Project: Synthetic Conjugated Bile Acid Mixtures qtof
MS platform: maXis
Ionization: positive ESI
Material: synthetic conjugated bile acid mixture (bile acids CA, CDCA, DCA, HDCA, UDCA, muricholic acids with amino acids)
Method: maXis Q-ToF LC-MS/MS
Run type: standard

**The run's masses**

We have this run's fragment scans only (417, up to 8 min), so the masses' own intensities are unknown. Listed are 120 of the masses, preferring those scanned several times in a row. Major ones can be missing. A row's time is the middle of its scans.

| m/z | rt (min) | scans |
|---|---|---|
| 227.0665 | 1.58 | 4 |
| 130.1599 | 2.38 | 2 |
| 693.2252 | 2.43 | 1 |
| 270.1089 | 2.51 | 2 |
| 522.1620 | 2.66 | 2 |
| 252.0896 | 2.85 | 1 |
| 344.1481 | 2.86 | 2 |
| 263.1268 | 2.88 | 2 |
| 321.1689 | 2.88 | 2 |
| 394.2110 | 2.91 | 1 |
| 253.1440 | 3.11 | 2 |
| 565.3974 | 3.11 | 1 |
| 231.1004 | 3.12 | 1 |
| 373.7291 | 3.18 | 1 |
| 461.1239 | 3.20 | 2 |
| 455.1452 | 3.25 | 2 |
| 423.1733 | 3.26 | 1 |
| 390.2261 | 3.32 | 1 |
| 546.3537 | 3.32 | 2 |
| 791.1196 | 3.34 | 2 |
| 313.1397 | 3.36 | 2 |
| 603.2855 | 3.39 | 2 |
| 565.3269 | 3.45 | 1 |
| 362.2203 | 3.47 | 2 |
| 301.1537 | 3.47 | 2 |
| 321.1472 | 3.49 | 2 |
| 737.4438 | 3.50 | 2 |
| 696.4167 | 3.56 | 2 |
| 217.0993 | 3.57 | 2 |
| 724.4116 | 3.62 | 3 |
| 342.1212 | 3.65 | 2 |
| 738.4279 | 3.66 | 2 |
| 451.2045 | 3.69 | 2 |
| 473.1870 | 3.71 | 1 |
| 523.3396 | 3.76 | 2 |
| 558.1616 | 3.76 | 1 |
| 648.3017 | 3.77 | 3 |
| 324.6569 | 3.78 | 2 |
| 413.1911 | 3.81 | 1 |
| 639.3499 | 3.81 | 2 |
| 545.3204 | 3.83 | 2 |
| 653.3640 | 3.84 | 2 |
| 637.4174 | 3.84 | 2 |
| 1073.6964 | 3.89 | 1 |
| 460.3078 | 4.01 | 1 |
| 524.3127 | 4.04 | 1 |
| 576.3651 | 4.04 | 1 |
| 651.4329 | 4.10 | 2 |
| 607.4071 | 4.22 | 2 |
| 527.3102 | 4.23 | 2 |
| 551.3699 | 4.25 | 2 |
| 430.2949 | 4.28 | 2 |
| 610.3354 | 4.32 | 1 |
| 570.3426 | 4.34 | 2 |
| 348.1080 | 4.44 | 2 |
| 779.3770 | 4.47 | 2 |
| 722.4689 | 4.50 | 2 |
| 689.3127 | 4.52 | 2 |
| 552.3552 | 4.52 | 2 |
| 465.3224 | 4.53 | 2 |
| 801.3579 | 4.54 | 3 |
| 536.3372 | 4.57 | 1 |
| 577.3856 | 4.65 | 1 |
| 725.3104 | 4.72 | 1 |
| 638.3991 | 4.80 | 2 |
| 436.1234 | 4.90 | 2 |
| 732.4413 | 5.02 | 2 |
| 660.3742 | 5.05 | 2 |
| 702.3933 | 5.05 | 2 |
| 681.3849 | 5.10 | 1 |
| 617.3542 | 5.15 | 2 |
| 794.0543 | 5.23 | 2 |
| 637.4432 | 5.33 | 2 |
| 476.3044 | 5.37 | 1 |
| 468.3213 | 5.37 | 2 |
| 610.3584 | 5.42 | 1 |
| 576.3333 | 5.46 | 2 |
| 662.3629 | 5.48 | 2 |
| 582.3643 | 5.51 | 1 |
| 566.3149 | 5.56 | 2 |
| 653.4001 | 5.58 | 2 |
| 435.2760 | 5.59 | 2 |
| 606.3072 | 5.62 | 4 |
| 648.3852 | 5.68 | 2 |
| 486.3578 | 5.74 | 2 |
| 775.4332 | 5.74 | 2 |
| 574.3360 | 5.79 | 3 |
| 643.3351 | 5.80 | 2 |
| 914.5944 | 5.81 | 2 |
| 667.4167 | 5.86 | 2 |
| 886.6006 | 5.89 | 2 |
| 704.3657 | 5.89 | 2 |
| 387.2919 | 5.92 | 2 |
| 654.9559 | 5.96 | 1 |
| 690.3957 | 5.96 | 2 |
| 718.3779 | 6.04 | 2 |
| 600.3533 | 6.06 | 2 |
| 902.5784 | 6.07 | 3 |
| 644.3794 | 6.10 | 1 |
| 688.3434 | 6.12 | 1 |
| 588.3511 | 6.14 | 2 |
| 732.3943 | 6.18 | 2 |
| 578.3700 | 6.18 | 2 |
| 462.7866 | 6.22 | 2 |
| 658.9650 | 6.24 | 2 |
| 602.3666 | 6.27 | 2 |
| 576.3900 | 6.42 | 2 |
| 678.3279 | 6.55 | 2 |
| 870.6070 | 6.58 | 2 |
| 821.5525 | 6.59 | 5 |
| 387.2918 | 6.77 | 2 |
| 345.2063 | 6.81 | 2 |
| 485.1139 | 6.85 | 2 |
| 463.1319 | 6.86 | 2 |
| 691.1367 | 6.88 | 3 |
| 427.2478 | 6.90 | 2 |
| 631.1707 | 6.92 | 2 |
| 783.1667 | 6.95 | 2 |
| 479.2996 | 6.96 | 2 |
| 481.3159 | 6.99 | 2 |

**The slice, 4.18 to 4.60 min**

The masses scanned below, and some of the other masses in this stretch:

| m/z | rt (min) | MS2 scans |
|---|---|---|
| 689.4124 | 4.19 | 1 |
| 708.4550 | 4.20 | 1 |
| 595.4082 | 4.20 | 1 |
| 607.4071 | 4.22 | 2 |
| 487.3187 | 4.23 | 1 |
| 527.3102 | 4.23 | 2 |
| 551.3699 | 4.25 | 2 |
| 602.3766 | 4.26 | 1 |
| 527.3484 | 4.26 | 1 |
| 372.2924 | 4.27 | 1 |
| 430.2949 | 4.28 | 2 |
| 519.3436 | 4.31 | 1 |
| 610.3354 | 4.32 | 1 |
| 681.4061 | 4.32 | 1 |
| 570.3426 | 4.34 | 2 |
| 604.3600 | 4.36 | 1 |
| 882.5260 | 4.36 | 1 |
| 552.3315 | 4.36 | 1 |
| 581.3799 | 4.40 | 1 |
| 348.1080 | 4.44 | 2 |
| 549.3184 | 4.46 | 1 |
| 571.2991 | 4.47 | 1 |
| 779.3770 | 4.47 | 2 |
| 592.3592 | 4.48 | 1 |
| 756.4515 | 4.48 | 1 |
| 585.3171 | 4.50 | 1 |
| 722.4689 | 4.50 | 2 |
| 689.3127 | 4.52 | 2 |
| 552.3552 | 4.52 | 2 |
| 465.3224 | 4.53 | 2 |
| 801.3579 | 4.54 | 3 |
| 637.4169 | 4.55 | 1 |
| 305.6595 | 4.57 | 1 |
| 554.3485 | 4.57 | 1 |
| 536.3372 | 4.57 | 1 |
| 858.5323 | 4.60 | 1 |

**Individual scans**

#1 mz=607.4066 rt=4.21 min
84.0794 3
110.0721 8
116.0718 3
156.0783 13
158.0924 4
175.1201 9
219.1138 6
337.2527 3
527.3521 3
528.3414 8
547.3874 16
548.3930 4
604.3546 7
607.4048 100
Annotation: Ion formula probably C32H55N4O7+. (p = 0.54).
Peak formulas, by exact mass: 110.0721 C5H8N3+; 116.0718 C5H10NO2+; 156.0783 C6H10N3O2+; 158.0924 C6H12N3O2+; 175.1201 C6H15N4O2+; 219.1138 C12H15N2O2+; 547.3874 C30H51N4O5+ loss of C2H4O2; 607.4048 C32H55N4O7+ precursor

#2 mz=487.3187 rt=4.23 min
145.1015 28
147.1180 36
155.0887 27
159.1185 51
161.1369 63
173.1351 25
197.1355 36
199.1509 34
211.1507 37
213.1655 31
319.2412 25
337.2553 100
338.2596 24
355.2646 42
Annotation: Ion C28H43N2O5+, likely [M+H-2H2O]+ of C28H46N2O7; structure open. (p = 0.88). Class: Steroids and steroid derivatives.
Structure candidates, most likely first: 0.12 Asn-aMCA, CC(CCC(=O)NC(CC(N)=O)C(=O)O)C1CCC2C3C(O)C(O)C4CC(O)CCC4(C)C3CCC12C as [M+H-2H2O]+ (in silico); 0.09 7-oxoargininolithocholic acid, CC(CCC(=O)NC(CC(N)=O)C(=O)O)C1CCC2C3C(=O)CC4CC(O)CCC4(C)C3CCC12C as [M+H-H2O]+; 0.79 none of these
Peak formulas, by exact mass: 145.1015 C11H13+; 147.1180 C11H15+; 159.1185 C12H15+; 173.1351 C13H17+; 197.1355 C15H17+; 199.1509 C15H19+; 211.1507 C16H19+; 213.1655 C16H21+; 319.2412 C19H31N2O2+ loss of C9H12O3; 337.2553 C24H33O+ loss of C4H10N2O4

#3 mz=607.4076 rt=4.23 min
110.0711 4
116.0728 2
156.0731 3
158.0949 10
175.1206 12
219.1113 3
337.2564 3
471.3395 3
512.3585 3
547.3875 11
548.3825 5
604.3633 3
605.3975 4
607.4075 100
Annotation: Ion C32H55N4O7+, likely [M+H]+ of C32H54N4O7; structure open. (p = 0.72).
Structure candidates for C32H54N4O7 [M+H]+, most likely first: 0.08 CC(=O)OC1CC2C(C(O)CC3CC(O)CCC32C)C2CCC(C(C)CCC(=O)NC(CCCN=C(N)N)C(=O)O)C12C (in silico); 0.06 CC(=O)OC1CC2CC(O)CCC2(C)C2CC(O)C3(C)C(C(C)CCC(=O)NC(CCCN=C(N)N)C(=O)O)CCC3C12 (in silico); 0.86 none of these
Peak formulas, by exact mass: 110.0711 C5H8N3+; 116.0728 C5H10NO2+; 175.1206 C6H15N4O2+; 219.1113 C7H15N4O4+; 337.2564 C24H33O+; 471.3395 C27H43N4O3+ loss of C5H12O4; 512.3585 C28H50NO7+ loss of C4H5N3; 547.3875 C30H51N4O5+ loss of C2H4O2; 607.4075 C32H55N4O7+ precursor

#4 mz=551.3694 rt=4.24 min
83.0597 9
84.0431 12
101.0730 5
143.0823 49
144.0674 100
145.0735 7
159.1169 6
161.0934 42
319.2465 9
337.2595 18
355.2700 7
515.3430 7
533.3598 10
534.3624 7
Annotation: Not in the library, but it fragments like Gln-aMCA (CC(CCC(=O)NC(CCC(N)=O)C(=O)O)C1CCC2C3C(O)C(O)C4CC(O)CCC4(C)C3CCC12C) offset by +14.0157 = +CH2. So [M+H]+ of C30H50N2O7. The link is tentative.
Peak formulas, by exact mass: 83.0597 C4H7N2+; 101.0730 C4H9N2O+; 143.0823 C6H11N2O2+; 144.0674 C6H10NO3+; 159.1169 C12H15+; 161.0934 C6H13N2O3+; 337.2595 C17H37O6+; 533.3598 C30H49N2O6+ loss of H2O

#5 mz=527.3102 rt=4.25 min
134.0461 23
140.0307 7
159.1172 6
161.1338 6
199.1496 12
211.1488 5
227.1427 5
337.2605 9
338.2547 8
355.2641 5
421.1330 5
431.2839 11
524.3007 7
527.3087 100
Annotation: Ion formula probably C28H44N2NaO6+. This ion alone may not settle the call. (p = 0.81).
Peak formulas, by exact mass: 134.0461 C4H8NO4+; 159.1172 C12H15+; 161.1338 C12H17+; 199.1496 C15H19+; 337.2605 C17H37O6+ loss of C11H7N2Na; 338.2547 C16H36NO6+ loss of C12H8NNa; 527.3087 C28H44N2NaO6+ precursor

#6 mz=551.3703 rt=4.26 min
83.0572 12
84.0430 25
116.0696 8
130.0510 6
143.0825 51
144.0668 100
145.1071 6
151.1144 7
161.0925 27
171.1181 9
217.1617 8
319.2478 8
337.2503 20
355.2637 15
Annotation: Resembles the [M+H]+ spectrum of Gln-aMCA (CC(CCC(=O)NC(CCC(N)=O)C(=O)O)C1CCC2C3C(O)C(O)C4CC(O)CCC4(C)C3CCC12C, m/z 537.3534); the precursor differs by +CH2. Ion C30H51N2O7+, neutral C30H50N2O7. Treat the relationship as a lead only.
Peak formulas, by exact mass: 130.0510 C5H8NO3+; 143.0825 C6H11N2O2+; 144.0668 C6H10NO3+; 161.0925 C6H13N2O3+; 171.1181 C13H15+; 319.2478 C17H35O5+; 337.2503 C19H33N2O3+

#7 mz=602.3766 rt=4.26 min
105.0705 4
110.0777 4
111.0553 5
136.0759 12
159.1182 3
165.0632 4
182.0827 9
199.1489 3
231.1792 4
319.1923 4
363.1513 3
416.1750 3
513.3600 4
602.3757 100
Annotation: Fragments with one fitting formula: 159.1182 C12H15+, 105.0705 C8H9+.

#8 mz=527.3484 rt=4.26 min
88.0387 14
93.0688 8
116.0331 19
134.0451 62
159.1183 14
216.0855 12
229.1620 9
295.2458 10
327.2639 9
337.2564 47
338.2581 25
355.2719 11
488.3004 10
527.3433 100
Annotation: Fragments with one fitting formula: 159.1183 C12H15+, 88.0387 C3H6NO2+.

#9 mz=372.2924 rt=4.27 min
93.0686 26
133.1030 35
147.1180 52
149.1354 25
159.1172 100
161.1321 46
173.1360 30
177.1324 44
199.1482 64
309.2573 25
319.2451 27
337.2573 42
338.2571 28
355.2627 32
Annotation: Composition C24H38NO2+; not identified further. (p = 0.99). Class: Steroids and steroid derivatives.
Structure candidates for C24H41NO4 [M+H-2H2O]+, most likely first: 0.11 CC(CCC(N)=O)C1CCC2C3C(O)C(O)C4CC(O)CCC4(C)C3CCC12C (in silico); 0.89 none of these
Peak formulas, by exact mass: 133.1030 C10H13+; 147.1180 C11H15+; 159.1172 C12H15+; 199.1482 C15H19+ loss of C9H19NO2; 309.2573 C23H33+ loss of CH5NO2; 319.2451 C24H31+ loss of 2 H2O + NH3; 337.2573 C24H33O+ loss of H2O + NH3; 355.2627 C24H35O2+ loss of NH3

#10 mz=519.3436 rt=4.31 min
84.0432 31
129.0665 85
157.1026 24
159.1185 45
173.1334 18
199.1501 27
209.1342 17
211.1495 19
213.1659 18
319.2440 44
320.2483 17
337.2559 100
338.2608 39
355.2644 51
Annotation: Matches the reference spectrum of Gln-aMCA. Formula C29H48N2O7, ion [M+H-H2O]+, structure CC(CCC(=O)NC(CCC(N)=O)C(=O)O)C1CCC2C3C(O)C(O)C4CC(O)CCC4(C)C3CCC12C.
Peak formulas, by exact mass: 129.0665 C5H9N2O2+; 157.1026 C12H13+; 159.1185 C12H15+; 173.1334 C13H17+; 199.1501 C15H19+; 209.1342 C16H17+; 211.1495 C16H19+; 213.1659 C16H21+; 337.2559 C24H33O+ loss of C5H14N2O5

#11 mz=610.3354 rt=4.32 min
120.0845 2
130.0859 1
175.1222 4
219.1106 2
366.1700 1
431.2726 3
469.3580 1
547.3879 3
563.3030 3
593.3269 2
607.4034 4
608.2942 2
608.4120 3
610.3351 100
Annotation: [M+Na]+ of C33H49NO8; probably Ldopa-ca, CC(CCC(=O)NC(Cc1ccc(O)c(O)c1)C(=O)O)C1CCC2C3C(O)CC4CC(O)CCC4(C)C3CC(O)C12C or a near isomer. (p = 0.82). Class: Steroids and steroid derivatives. This scan alone may not settle the call.
Structure candidates for C33H49NO8 [M+Na]+, most likely first: 0.14 Ldopa-ca, CC(CCC(=O)NC(Cc1ccc(O)c(O)c1)C(=O)O)C1CCC2C3C(O)CC4CC(O)CCC4(C)C3CC(O)C12C; 0.04 LDOPA-gMCA, CC(CCC(=O)NC(Cc1ccc(O)c(O)c1)C(=O)O)C1CCC2C3C(O)C(O)C4CC(O)CCC4(C)C3CCC12C (in silico); 0.82 none of these
Peak formulas, by exact mass: 130.0859 C6H12NO2+; 563.3030 C32H44NaO7+ loss of CH5NO; 610.3351 C33H49NNaO8+ precursor

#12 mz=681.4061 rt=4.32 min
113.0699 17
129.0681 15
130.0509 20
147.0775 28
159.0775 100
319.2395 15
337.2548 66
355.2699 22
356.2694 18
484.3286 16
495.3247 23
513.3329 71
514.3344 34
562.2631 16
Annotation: Fragments with one fitting formula: 130.0509 C5H8NO3+.

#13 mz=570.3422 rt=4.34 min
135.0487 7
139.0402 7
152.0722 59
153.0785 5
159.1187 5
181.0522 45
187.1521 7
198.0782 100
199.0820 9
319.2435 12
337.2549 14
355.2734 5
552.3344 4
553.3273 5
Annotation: Composition C33H48NO7+; not identified further. (p = 0.99). Class: Steroids and steroid derivatives.
Peak formulas, by exact mass: 139.0402 C7H7O3+; 152.0722 C8H10NO2+; 159.1187 C12H15+; 181.0522 C9H9O4+; 198.0782 C9H12NO4+; 319.2435 C24H31+; 337.2549 C24H33O+

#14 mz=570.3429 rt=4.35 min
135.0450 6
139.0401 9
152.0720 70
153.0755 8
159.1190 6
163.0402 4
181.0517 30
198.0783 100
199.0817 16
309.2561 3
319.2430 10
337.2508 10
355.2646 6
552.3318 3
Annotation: Composition C33H48NO7+; not identified further. (p = 0.99). Class: Steroids and steroid derivatives.
Peak formulas, by exact mass: 135.0450 C8H7O2+; 139.0401 C7H7O3+; 152.0720 C8H10NO2+; 159.1190 C12H15+; 163.0402 C9H7O3+; 181.0517 C9H9O4+; 198.0783 C9H12NO4+; 319.2430 C24H31+; 355.2646 C24H35O2+

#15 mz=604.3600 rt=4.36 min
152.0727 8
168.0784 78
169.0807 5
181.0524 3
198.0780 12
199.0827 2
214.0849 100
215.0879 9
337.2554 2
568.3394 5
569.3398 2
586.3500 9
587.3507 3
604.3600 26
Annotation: Ion C32H50N3O8+, likely [M+H]+ of C32H49N3O8; structure open. (p = 0.95). Class: Steroids and steroid derivatives.
Peak formulas, by exact mass: 152.0727 C8H10NO2+; 168.0784 C7H10N3O2+; 198.0780 C9H12NO4+; 214.0849 C8H12N3O4+; 568.3394 C32H46N3O6+ loss of 2 H2O; 586.3500 C32H48N3O7+ loss of H2O; 604.3600 C32H50N3O8+ precursor

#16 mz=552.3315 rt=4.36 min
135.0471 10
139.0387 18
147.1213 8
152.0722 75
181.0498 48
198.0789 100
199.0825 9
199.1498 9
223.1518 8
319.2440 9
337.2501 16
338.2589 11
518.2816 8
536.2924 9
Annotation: Composition C33H46NO6+; not identified further. (p = 0.99). Class: Steroids and steroid derivatives.
Peak formulas, by exact mass: 139.0387 C7H7O3+; 152.0722 C8H10NO2+; 181.0498 C9H9O4+; 198.0789 C9H12NO4+; 199.1498 C15H19+; 223.1518 C17H19+; 319.2440 C24H31+; 338.2589 C16H36NO6+

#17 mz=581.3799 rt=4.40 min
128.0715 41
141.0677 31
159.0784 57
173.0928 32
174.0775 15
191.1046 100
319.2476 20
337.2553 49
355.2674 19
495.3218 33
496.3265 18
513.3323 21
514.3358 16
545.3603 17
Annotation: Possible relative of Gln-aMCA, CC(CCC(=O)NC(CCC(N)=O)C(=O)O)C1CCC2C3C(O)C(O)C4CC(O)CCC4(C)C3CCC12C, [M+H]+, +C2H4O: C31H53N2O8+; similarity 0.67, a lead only. Neutral losses: 2 H2O to 545.3603.

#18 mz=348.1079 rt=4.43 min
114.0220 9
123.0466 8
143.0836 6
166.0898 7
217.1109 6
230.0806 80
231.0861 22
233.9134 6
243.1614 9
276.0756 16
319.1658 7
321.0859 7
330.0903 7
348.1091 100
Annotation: Ion C15H19NNaO7+, likely [M+Na]+ of C15H19NO7; structure open. This ion alone may not settle the call. (p = 0.77).
Peak formulas, by exact mass: 230.0806 C11H13NNaO3+ loss of C4H6O4; 348.1091 C15H19NNaO7+ precursor

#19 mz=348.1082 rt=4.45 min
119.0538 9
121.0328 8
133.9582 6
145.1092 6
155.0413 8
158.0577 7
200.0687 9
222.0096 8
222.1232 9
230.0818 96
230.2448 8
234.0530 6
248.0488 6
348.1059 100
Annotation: Ion formula probably C15H19NNaO7+. This ion alone may not settle the call. (p = 0.75).
Peak formulas, by exact mass: 158.0577 C8H9NNaO+ loss of C7H10O6; 200.0687 C10H11NNaO2+ loss of C5H8O5; 348.1059 C15H19NNaO7+ precursor

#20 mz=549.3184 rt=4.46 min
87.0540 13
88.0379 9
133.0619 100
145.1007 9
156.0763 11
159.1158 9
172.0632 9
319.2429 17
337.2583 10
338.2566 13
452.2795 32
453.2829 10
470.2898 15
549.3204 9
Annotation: Unassigned.

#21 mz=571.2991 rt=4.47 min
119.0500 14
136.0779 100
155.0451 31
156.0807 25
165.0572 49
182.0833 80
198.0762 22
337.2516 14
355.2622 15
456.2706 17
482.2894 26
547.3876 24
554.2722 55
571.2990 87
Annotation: Neutral losses: NH3 to 554.2722.

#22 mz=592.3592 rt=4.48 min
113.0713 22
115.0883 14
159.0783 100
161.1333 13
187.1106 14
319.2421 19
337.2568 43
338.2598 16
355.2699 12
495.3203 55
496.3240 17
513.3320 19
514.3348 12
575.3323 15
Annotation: Neutral losses: NH3 to 575.3323. Fragments with one fitting formula: 115.0883 C5H11N2O+.

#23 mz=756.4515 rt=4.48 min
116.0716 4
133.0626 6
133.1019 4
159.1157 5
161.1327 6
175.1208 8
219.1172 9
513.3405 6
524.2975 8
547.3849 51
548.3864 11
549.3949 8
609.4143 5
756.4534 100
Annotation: Ranked ion formulas (unconfirmed): C37H67NNaO13+ 0.10. Fragments with one fitting formula: 116.0716 C5H10NO2+.

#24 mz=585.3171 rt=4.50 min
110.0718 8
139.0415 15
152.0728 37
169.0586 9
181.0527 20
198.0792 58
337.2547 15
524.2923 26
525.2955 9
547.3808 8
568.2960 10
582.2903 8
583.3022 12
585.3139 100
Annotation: Neutral losses: NH3 to 568.2960. Fragments with one fitting formula: 152.0728 C8H10NO2+.

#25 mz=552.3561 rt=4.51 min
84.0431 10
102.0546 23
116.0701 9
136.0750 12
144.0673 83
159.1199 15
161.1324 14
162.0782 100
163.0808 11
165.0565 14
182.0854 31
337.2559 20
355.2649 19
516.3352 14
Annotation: Ion C30H50NO8+, likely [M+H]+ of C30H49NO8; structure open. (p = 0.84). Class: Steroids and steroid derivatives.
Structure candidates for C30H49NO8 [M+H]+, most likely first: 0.10 COC(=O)C(CCC(=O)O)NC(=O)CCC(C)C1CCC2C3C(O)C(O)C4CC(O)CCC4(C)C3CCC12C (in silico); 0.05 CC(CCC(=O)NC(CCCC(=O)O)C(=O)O)C1CCC2C3C(O)C(O)C4CC(O)CCC4(C)C3CCC12C (in silico); 0.85 none of these
Peak formulas, by exact mass: 102.0546 C4H8NO2+; 116.0701 C5H10NO2+; 144.0673 C6H10NO3+; 161.1324 C12H17+; 162.0782 C6H12NO4+; 165.0565 C9H9O3+; 355.2649 C24H35O2+ loss of C6H15NO6; 516.3352 C30H46NO6+ loss of 2 H2O

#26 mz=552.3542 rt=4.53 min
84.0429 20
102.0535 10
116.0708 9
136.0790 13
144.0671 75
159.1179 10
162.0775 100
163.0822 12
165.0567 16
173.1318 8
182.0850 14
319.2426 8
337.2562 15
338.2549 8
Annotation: Ion C30H50NO8+, likely [M+H]+ of C30H49NO8; structure open. (p = 0.84). Class: Steroids and steroid derivatives.
Structure candidates for C30H49NO8 [M+H]+, most likely first: 0.10 COC(=O)C(CCC(=O)O)NC(=O)CCC(C)C1CCC2C3C(O)C(O)C4CC(O)CCC4(C)C3CCC12C (in silico); 0.05 CC(CCC(=O)NC(CCCC(=O)O)C(=O)O)C1CCC2C3C(O)C(O)C4CC(O)CCC4(C)C3CCC12C (in silico); 0.85 none of these
Peak formulas, by exact mass: 116.0708 C5H10NO2+; 144.0671 C6H10NO3+; 159.1179 C12H15+; 162.0775 C6H12NO4+; 165.0567 C9H9O3+; 338.2549 C16H36NO6+

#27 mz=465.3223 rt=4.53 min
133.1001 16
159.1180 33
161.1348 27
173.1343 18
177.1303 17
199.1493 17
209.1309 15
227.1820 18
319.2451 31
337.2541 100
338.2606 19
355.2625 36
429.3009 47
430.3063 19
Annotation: Ion formula probably C27H45O6+. This scan alone may not settle the call. (p = 0.78).
Peak formulas, by exact mass: 159.1180 C12H15+; 161.1348 C12H17+; 173.1343 C13H17+; 177.1303 C12H17O+; 199.1493 C15H19+; 227.1820 C17H23+; 319.2451 C24H31+; 337.2541 C24H33O+; 355.2625 C24H35O2+; 429.3009 C27H41O4+ loss of 2 H2O

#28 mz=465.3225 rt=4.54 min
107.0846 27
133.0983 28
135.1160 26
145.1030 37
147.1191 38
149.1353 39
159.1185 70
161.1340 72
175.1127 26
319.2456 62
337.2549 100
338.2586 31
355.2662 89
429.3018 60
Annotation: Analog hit: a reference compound | CC(CCC(=O)OCCCO)C1CCC2C3C(=O)CC4CC(O)CCC4(C)C3CCC12C | [M+H]+ | delta +15.9949 | +O. So [M+H]+ of C27H44O6. The link is tentative.
Peak formulas, by exact mass: 145.1030 C11H13+; 147.1191 C11H15+; 159.1185 C12H15+; 161.1340 C12H17+; 175.1127 C12H15O+; 319.2456 C24H31+; 337.2549 C24H33O+; 355.2662 C24H35O2+; 429.3018 C27H41O4+ loss of 2 H2O

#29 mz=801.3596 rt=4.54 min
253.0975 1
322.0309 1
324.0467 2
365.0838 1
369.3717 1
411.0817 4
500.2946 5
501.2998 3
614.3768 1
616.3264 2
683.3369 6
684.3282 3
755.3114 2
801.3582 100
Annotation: Not annotated.

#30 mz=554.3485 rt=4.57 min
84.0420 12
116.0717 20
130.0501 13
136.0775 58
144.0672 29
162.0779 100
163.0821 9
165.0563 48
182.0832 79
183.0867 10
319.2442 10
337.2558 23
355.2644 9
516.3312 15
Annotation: Ion formula probably C33H48NO6+. This ion alone may not settle the call. (p = 0.63).
Peak formulas, by exact mass: 116.0717 C5H10NO2+; 130.0501 C5H8NO3+; 136.0775 C8H10NO+; 144.0672 C6H10NO3+; 162.0779 C6H12NO4+; 165.0563 C9H9O3+; 182.0832 C9H12NO3+; 319.2442 C24H31+; 337.2558 C24H33O+; 355.2644 C24H35O2+ loss of C9H13NO4; 516.3312 C30H46NO6+ loss of C3H2

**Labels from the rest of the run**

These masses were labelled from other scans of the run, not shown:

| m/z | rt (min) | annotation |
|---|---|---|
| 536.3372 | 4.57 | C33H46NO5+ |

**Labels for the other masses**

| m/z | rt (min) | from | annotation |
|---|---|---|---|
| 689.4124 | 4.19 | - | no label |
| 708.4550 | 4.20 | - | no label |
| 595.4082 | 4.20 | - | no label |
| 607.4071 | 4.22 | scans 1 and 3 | probably C32H54N4O7 [M+H]+ |
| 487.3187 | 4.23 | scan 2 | probably C28H46N2O7 [M+H-2H2O]+ |
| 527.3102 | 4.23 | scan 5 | tentatively C28H44N2NaO6+ |
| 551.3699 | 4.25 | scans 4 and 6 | probably C30H50N2O7 [M+H]+ |
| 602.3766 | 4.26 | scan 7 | no label |
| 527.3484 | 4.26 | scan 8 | no label |
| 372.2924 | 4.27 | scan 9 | C24H38NO2+ |
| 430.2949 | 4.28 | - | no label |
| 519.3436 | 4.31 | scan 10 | putatively Gln-aMCA, C29H48N2O7 [M+H-H2O]+ |
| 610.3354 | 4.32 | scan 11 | likely Ldopa-ca or an isomer, C33H49NO8 [M+Na]+ |
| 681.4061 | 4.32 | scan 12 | no label |
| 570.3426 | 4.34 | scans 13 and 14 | C33H48NO7+ |
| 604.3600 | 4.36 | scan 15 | probably C32H49N3O8 [M+H]+ |
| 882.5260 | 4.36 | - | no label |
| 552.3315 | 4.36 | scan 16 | C33H46NO6+ |
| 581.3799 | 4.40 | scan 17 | no label |
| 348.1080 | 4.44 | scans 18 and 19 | probably C15H19NO7 [M+Na]+ |
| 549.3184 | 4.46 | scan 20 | no label |
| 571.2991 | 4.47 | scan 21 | no label |
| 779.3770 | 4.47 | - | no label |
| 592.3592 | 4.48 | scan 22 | no label |
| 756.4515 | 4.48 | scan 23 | no label |
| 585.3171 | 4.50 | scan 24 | no label |
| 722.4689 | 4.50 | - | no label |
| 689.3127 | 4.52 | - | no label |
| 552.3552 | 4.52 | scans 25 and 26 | probably C30H49NO8 [M+H]+ |
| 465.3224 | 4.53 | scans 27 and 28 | probably C27H44O6 [M+H]+ |
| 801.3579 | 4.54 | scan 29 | no label |
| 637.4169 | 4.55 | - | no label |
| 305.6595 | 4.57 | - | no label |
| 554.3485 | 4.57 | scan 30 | tentatively C33H48NO6+ |
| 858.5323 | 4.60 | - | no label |